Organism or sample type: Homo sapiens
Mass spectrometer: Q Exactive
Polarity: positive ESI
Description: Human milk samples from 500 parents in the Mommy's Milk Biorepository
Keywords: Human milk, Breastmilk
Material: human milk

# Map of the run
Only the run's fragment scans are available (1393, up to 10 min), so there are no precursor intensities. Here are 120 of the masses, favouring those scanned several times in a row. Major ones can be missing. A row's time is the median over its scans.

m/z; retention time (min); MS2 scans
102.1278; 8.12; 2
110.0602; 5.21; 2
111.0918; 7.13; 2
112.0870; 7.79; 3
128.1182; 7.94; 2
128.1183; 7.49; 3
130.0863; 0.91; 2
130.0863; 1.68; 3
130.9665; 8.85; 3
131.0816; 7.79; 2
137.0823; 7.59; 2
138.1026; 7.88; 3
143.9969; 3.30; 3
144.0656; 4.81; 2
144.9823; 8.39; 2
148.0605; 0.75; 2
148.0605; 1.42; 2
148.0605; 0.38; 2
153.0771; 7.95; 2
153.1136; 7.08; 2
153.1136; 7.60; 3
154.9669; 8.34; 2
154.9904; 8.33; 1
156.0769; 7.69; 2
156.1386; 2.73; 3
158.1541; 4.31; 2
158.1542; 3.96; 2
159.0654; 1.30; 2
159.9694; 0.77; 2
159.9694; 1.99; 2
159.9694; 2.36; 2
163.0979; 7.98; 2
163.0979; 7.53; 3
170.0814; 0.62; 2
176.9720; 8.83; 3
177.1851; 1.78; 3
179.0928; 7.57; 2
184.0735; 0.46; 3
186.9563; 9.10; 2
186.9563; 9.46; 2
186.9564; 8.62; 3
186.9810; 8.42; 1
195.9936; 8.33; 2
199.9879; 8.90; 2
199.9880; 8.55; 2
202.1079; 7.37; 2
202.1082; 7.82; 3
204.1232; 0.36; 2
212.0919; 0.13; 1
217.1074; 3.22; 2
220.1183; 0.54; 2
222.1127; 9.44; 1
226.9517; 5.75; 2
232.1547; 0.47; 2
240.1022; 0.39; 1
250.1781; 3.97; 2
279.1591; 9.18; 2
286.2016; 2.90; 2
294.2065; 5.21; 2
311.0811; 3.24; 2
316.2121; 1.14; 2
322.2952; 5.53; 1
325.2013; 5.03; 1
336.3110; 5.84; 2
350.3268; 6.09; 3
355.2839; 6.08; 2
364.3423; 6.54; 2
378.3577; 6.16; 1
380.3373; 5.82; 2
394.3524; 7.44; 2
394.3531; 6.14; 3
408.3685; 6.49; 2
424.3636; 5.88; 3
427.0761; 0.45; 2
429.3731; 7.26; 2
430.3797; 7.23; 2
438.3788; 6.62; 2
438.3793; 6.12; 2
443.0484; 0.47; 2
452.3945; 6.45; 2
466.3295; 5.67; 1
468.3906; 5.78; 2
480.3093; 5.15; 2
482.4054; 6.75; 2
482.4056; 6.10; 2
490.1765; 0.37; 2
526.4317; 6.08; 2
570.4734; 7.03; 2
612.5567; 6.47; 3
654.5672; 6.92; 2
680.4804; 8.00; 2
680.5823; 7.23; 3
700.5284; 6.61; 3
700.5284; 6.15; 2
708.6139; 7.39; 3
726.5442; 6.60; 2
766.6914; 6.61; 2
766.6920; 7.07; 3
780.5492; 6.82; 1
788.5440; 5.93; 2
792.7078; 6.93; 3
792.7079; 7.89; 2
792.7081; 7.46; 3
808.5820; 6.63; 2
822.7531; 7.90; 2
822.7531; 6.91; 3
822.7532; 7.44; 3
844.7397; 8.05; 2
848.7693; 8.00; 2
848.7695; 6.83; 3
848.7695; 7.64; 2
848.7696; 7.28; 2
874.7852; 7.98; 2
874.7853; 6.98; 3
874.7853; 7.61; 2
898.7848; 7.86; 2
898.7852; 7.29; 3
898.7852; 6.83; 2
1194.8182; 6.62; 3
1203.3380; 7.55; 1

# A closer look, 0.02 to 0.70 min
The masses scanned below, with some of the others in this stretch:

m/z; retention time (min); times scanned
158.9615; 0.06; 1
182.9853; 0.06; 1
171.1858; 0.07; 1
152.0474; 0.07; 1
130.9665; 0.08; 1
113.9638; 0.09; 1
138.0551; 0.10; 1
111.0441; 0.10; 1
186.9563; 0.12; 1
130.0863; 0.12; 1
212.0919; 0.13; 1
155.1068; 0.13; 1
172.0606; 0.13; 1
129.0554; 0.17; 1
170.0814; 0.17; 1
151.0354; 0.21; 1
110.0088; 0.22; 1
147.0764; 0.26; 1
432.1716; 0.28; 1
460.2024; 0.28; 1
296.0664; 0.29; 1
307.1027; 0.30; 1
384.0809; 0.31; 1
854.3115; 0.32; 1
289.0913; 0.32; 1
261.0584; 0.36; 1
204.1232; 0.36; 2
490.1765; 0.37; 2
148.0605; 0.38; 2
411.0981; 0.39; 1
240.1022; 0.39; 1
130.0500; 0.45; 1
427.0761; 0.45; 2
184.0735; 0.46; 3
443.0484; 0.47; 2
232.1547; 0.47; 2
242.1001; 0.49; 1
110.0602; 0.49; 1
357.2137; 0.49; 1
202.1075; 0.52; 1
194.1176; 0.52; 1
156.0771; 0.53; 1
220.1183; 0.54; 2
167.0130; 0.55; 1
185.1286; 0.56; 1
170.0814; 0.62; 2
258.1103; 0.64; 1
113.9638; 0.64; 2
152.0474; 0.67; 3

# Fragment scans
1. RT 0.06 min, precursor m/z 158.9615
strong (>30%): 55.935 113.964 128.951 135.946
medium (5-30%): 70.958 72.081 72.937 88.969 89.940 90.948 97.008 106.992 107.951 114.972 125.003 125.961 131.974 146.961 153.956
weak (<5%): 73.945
Reads as salt cluster ion. (p = 0.80)

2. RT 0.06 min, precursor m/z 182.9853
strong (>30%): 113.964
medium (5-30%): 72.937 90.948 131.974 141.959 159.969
Reads as inorganic or metal-containing ion. (p = 0.80)

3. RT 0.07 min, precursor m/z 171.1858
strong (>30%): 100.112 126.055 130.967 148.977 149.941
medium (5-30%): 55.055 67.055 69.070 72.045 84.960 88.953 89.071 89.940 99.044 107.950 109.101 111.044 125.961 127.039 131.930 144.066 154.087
Ion C10H23N2+, likely [M+H]+ of C10H22N2; structure open. Some main peaks are unassigned, so the spectrum may be mixed.

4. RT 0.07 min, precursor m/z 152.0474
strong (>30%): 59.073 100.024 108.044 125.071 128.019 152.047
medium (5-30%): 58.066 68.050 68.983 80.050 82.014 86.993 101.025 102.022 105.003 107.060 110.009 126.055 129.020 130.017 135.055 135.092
Ion formula probably C6H11KNO+. Another ion of the same compound would help confirm this. Some main peaks are unassigned, so the spectrum may be mixed.

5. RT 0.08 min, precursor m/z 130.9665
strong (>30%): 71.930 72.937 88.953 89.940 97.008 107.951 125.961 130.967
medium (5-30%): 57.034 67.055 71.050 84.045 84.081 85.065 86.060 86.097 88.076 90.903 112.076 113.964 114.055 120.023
Likely iron adduct ion: FeC2H5NO2+. (p = 0.97)

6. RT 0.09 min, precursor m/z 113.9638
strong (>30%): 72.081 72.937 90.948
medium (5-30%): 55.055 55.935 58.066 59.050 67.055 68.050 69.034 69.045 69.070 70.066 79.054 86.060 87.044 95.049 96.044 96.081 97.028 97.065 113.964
Likely iron adduct ion: FeC2H4NO+. This scan alone may not settle the call. (p = 0.92)

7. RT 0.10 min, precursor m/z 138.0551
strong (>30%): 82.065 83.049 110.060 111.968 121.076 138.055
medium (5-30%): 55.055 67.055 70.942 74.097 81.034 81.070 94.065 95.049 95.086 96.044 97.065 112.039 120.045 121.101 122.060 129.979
The ion is C7H8NO2+.

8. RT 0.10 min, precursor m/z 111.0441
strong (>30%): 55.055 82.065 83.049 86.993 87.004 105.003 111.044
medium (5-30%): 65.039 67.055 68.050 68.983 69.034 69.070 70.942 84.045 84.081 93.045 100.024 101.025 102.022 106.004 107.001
Mass differences fit CO to 83.049, C2H2O to 69.034, CH2O2 to 65.039. By mass alone: 83.049 C5H7O+, 69.034 C4H5O+, 67.055 C5H7+, 65.039 C5H5+.

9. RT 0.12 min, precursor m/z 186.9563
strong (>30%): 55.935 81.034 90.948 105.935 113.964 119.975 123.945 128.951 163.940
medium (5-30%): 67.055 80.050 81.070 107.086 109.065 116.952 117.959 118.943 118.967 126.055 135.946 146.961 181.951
Reads as inorganic or metal-containing ion. (p = 0.80)

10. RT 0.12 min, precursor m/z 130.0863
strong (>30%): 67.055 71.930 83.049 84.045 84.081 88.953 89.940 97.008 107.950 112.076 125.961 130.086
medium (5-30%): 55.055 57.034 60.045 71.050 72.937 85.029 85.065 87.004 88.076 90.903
Ion C6H12NO2+, likely [M+H]+ of C6H11NO2; structure open.

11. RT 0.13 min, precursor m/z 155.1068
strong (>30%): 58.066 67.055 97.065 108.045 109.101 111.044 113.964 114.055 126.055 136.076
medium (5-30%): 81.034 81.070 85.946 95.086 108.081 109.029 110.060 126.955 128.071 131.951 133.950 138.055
Ion C9H15O2+, likely [M+H]+ of C9H14O2; structure open. Some main peaks are unassigned, so the spectrum may be mixed.

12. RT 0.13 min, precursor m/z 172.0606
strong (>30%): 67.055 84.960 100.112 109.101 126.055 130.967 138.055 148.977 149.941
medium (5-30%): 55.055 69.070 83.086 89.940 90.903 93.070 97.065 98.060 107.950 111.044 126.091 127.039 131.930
The ion is C7H10NO4+. This scan alone may not settle the call. Some main peaks are unassigned, so the spectrum may be mixed.

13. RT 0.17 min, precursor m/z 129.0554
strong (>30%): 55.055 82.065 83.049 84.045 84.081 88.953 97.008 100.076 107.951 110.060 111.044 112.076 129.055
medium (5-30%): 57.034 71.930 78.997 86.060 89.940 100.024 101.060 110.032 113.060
Mass differences fit H2O to 111.044, CO to 101.060, CH2O2 to 83.049, C2H2O3 to 55.055. By mass alone: 113.060 C6H9O2+, 111.044 C6H7O2+, 101.060 C5H9O2+, 84.045 C4H6NO+, 83.049 C5H7O+, 57.034 C3H5O+. Often a marker: 84.045 (glutamate or glutamine fragment); isomers are possible.

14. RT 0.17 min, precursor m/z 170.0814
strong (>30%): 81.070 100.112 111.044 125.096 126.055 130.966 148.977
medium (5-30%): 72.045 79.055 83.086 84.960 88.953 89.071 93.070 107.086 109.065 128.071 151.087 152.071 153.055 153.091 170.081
Ion formula probably C8H12NO3+. (p = 0.57).
Annotated peaks: 72.045 C3H6NO+; 79.055 C6H7+; 81.070 C6H9+; 83.086 C6H11+; 93.070 C7H9+; 109.065 C7H9O+; 111.044 C6H7O2+; 126.055 C6H8NO2+; 128.071 C6H10NO2+; 152.071 C8H10NO2+; 153.055 C8H9O3+; 170.081 C8H12NO3+ (precursor)

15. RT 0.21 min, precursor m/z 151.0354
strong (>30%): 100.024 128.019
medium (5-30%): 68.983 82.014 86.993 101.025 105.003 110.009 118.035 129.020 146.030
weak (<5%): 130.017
Likely magnesium adduct ion: MgC5H7N2O2+. (p = 0.79)

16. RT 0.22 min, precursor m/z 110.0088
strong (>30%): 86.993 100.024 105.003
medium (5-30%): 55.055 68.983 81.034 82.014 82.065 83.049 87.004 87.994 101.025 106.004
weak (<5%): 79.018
Likely magnesium adduct ion: MgC3H4NO2+. (p = 0.96)

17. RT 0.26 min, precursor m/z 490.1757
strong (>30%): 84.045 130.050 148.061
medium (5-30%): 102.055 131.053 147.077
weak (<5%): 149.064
Likely magnesium adduct ion: MgC17H30N4O11+. (p = 0.56)

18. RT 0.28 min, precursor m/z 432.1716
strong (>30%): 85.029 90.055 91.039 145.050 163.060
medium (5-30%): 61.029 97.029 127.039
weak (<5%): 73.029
Ion formula probably C15H30NO13+. (p = 0.58).
Annotated peaks: 61.029 C2H5O2+; 73.029 C3H5O2+; 85.029 C4H5O2+; 91.039 C3H7O3+; 97.029 C5H5O2+; 127.039 C6H7O3+; 145.050 C6H9O4+; 163.060 C6H11O5+

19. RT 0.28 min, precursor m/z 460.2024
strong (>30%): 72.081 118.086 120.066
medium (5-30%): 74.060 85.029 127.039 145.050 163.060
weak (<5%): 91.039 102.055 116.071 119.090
Tentative formulas, best first: C17H34NO13+, score 0.79. If C17H34NO13+: peaks explained: 163.060 C6H11O5+, 145.050 C6H9O4+, 127.039 C6H7O3+, 91.039 C3H7O3+, 85.029 C4H5O2+.

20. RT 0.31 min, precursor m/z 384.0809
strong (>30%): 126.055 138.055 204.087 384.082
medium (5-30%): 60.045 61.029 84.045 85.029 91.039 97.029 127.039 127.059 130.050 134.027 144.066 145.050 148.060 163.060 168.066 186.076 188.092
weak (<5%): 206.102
By mass alone: 168.066 C8H10NO3+, 163.060 C6H11O5+, 148.060 C5H10NO4+, 145.050 C6H9O4+, 144.066 C6H10NO3+, 138.055 C7H8NO2+, 130.050 C5H8NO3+, 127.039 C6H7O3+, 126.055 C6H8NO2+, 97.029 C5H5O2+, 91.039 C3H7O3+, 85.029 C4H5O2+, 84.045 C4H6NO+, 61.029 C2H5O2+, 60.045 C2H6NO+. Often a marker: 163.060 (hexose oxonium), 84.045 (glutamate or glutamine fragment); isomers are possible. Tentative formulas, best first: C11H19N3O10P+, score 0.19.

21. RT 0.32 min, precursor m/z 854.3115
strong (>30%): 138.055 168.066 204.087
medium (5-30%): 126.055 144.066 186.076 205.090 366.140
Ion C32H56NO25+, likely [M+H]+ of C32H55NO25; structure open. (p = 0.99). Class: Organooxygen compounds.
Possible structures for C32H55NO25 [M+H]+ (probability): 5% CC(=O)NC1C(OC2C(O)C(CO)OC(OC3C(CO)OC(O)C(O)C3O)C2O)OC(CO)C(OC2OC(C)C(O)C(O)C2O)C1OC1OC(CO)C(O)C(O)C1O; 5% Glycan LNFP III, CC(=O)NC1C(OC2C(O)C(CO)OC(OC3C(CO)OC(O)C(O)C3O)C2O)OC(CO)C(OC2OC(CO)C(O)C(O)C2O)C1OC1OC(C)C(O)C(O)C1O; 4% CC(=O)NC1C(OC2C(CO)OC(OC3C(CO)OC(O)C(O)C3O)C(O)C2O)OC(CO)C(OC2OC(CO)C(O)C(O)C2O)C1OC1OC(C)C(O)C(O)C1O; 4% Lacto-N-fucopentaose-2, CC(=O)NC1C(OC2C(O)C(CO)OC(OC(C(O)CO)C(O)C(O)C=O)C2O)OC(CO)C(OC2OC(C)C(O)C(O)C2O)C1OC1OC(CO)C(O)C(O)C1O; 82% not listed
Annotated peaks: 126.055 C6H8NO2+; 138.055 C7H8NO2+; 144.066 C6H10NO3+; 168.066 C8H10NO3+; 186.076 C8H12NO4+; 204.087 C8H14NO5+; 366.140 C14H24NO10+

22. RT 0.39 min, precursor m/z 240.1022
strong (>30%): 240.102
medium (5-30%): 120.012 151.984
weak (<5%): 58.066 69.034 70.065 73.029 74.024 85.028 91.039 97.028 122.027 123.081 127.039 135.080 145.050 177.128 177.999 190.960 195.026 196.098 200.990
By mass alone: 91.039 C3H7O3+, 74.024 C2H4NO2+, 73.029 C3H5O2+, 70.065 C4H8N+, 69.034 C4H5O+. Often a marker: 70.065 (proline immonium); isomers are possible.

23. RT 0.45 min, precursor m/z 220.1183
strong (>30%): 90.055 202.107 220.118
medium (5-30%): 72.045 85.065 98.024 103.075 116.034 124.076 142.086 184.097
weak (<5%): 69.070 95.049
pantothenic acid, C9H17NO5, [M+H]+, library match (level 2). SMILES CC(C)(CO)C(O)C(=O)NCCC(=O)O. Class: Organooxygen compounds.
Annotated peaks: 69.070 C5H9+; 72.045 C3H6NO+; 85.065 C5H9O+; 90.055 C3H8NO2+; 95.049 C6H7O+; 98.024 C4H4NO2+; 103.075 C5H11O2+; 116.034 C4H6NO3+; 124.076 C7H10NO+; 142.086 C7H12NO2+; 184.097 C9H14NO3+; 202.107 C9H16NO4+; 220.118 C9H18NO5+ (precursor)

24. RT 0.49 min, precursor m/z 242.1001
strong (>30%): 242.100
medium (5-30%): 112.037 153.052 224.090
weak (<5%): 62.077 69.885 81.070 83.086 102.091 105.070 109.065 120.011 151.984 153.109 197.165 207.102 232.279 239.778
Appears at about the same time as scan 23, and together they fit one molecule, C9H17NO5, as [M+H]+ there and [M+Na]+ here. Likely pantothenic acid, CC(C)(CO)C(O)C(=O)NCCC(=O)O (C9H17NO5, [M+Na]+). (p = 0.79).
Possible structures for C9H17NO5 [M+Na]+ (probability): 79% pantothenic acid, CC(C)(CO)C(O)C(=O)NCCC(=O)O; 21% not listed
Annotated peaks: 81.070 C6H9+; 83.086 C6H11+; 102.091 C5H12NO+; 105.070 C8H9+; 109.065 C7H9O+; 112.037 C3H7NNaO2+; 153.052 C6H10NaO3+; 224.090 C9H15NNaO4+; 242.100 C9H17NNaO5+ (precursor)

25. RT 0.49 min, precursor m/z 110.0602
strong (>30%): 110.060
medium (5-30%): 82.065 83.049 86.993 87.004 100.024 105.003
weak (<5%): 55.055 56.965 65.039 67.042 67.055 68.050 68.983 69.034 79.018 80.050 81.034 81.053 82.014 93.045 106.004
The ion is C6H8NO+. This scan alone may not settle the call.

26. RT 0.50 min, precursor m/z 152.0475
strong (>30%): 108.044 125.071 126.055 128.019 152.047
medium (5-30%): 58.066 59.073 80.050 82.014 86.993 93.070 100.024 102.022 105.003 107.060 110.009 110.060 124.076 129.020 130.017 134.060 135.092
By mass alone: 108.044 C6H6NO+, 80.050 C5H6N+, 58.066 C3H8N+.

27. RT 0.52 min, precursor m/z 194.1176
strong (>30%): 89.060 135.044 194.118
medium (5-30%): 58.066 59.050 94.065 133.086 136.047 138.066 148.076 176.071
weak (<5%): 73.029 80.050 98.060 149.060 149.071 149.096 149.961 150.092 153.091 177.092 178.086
Ion C11H16NO2+, likely [M+H]+ of C11H15NO2; structure open. (p = 0.82).
Annotated peaks: 58.066 C3H8N+; 59.050 C3H7O+; 73.029 C3H5O2+; 80.050 C5H6N+; 94.065 C6H8N+; 98.060 C5H8NO+; 135.044 C8H7O2+; 148.076 C9H10NO+; 149.060 C9H9O2+; 149.096 C10H13O+; 150.092 C9H12NO+; 153.091 C9H13O2+; 177.092 C11H13O2+; 178.086 C10H12NO2+; 194.118 C11H16NO2+ (precursor)

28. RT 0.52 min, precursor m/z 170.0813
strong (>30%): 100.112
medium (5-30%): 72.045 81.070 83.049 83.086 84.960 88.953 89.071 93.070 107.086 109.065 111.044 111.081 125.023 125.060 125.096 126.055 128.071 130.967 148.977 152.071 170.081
Ion formula probably C8H12NO3+. (p = 0.57).
Annotated peaks: 72.045 C3H6NO+; 81.070 C6H9+; 83.049 C5H7O+; 83.086 C6H11+; 93.070 C7H9+; 109.065 C7H9O+; 111.044 C6H7O2+; 111.081 C7H11O+; 125.023 C6H5O3+; 125.060 C7H9O2+; 126.055 C6H8NO2+; 128.071 C6H10NO2+; 152.071 C8H10NO2+; 170.081 C8H12NO3+ (precursor)

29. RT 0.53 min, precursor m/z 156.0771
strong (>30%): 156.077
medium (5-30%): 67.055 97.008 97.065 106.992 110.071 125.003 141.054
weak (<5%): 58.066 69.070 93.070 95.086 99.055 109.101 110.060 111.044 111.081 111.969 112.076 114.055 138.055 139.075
Ion C6H10N3O2+, likely [M+H]+ of C6H9N3O2; structure open.

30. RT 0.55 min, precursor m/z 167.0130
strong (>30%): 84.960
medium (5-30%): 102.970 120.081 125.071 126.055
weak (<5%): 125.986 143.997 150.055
Likely calcium adduct ion: CaC5H7N2O2+. (p = 0.65)

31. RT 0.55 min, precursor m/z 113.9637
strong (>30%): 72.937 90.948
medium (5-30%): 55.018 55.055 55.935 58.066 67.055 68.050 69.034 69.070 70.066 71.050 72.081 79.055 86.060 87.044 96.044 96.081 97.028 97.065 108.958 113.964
Likely iron adduct ion: FeC2H4NO+. This scan alone may not settle the call. (p = 0.95)

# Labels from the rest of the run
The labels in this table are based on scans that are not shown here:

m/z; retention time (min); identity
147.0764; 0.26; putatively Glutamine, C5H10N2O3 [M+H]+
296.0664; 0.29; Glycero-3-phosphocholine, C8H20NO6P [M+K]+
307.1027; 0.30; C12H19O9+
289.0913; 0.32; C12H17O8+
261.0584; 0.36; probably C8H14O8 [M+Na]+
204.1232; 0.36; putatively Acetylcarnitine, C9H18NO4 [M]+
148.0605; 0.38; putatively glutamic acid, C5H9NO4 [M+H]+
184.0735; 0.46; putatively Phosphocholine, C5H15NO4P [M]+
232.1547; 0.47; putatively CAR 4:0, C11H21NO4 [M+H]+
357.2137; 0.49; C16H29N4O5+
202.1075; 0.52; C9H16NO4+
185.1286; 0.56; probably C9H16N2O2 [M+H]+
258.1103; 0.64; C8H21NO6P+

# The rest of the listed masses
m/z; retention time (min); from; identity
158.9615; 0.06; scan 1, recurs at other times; probably a salt cluster ion (perhaps background, or a peak's tail)
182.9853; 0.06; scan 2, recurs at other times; probably an inorganic or metal-containing ion (perhaps background, or a peak's tail)
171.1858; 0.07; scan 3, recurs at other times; probably C10H22N2 [M+H]+ (the spectrum may be mixed) (perhaps background, or a peak's tail)
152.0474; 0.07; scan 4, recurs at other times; tentatively C6H11KNO+ (the spectrum may be mixed) (perhaps background, or a peak's tail)
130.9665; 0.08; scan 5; probably an iron adduct ion
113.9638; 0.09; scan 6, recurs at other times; probably an iron adduct ion (perhaps background, or a peak's tail)
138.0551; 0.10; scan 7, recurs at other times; probably C7H8NO2+ (perhaps background, or a peak's tail)
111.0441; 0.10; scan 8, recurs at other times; unknown (perhaps background, or a peak's tail)
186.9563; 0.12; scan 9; probably an inorganic or metal-containing ion
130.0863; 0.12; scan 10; probably C6H11NO2 [M+H]+
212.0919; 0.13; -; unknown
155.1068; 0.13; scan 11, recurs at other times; probably C9H14O2 [M+H]+ (the spectrum may be mixed) (perhaps background, or a peak's tail)
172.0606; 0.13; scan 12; probably C7H10NO4+ (the spectrum may be mixed)
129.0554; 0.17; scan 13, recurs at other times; unknown (perhaps background, or a peak's tail)
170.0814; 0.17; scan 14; tentatively C8H12NO3+
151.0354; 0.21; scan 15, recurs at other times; probably a magnesium adduct ion (perhaps background, or a peak's tail)
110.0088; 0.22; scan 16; probably a magnesium adduct ion
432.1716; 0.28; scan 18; tentatively C15H30NO13+
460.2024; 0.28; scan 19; unknown
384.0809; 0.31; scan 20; unknown
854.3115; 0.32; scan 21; probably C32H55NO25 [M+H]+
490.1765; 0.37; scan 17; probably a magnesium adduct ion
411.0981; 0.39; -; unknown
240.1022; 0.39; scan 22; unknown
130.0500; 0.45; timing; probably [M+H-H2O]+ of the molecule that gives 148.0605 (putatively glutamic acid)
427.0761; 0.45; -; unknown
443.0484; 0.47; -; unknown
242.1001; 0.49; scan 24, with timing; probably [M+Na]+ of the molecule that gives 220.1183 (putatively pantothenic acid)
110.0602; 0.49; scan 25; probably C6H8NO+
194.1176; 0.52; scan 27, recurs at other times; probably C11H15NO2 [M+H]+ (perhaps background, or a peak's tail)
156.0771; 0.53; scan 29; probably C6H9N3O2 [M+H]+
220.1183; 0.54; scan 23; putatively pantothenic acid, C9H17NO5 [M+H]+
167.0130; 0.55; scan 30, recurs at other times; probably a calcium adduct ion (perhaps background, or a peak's tail)
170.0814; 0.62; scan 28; tentatively C8H12NO3+
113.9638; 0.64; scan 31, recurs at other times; probably an iron adduct ion (perhaps background, or a peak's tail)
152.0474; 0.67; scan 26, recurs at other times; unknown (perhaps background, or a peak's tail)

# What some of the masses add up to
- At 0.38 min, 2 masses probably come from one molecule, putatively glutamic acid (C5H9NO4): 148.0605 [M+H]+ and 130.0500 [M+H-H2O]+.
- At 0.54 min, 2 masses probably come from one molecule, putatively pantothenic acid (C9H17NO5): 220.1183 [M+H]+ and 242.1001 [M+Na]+.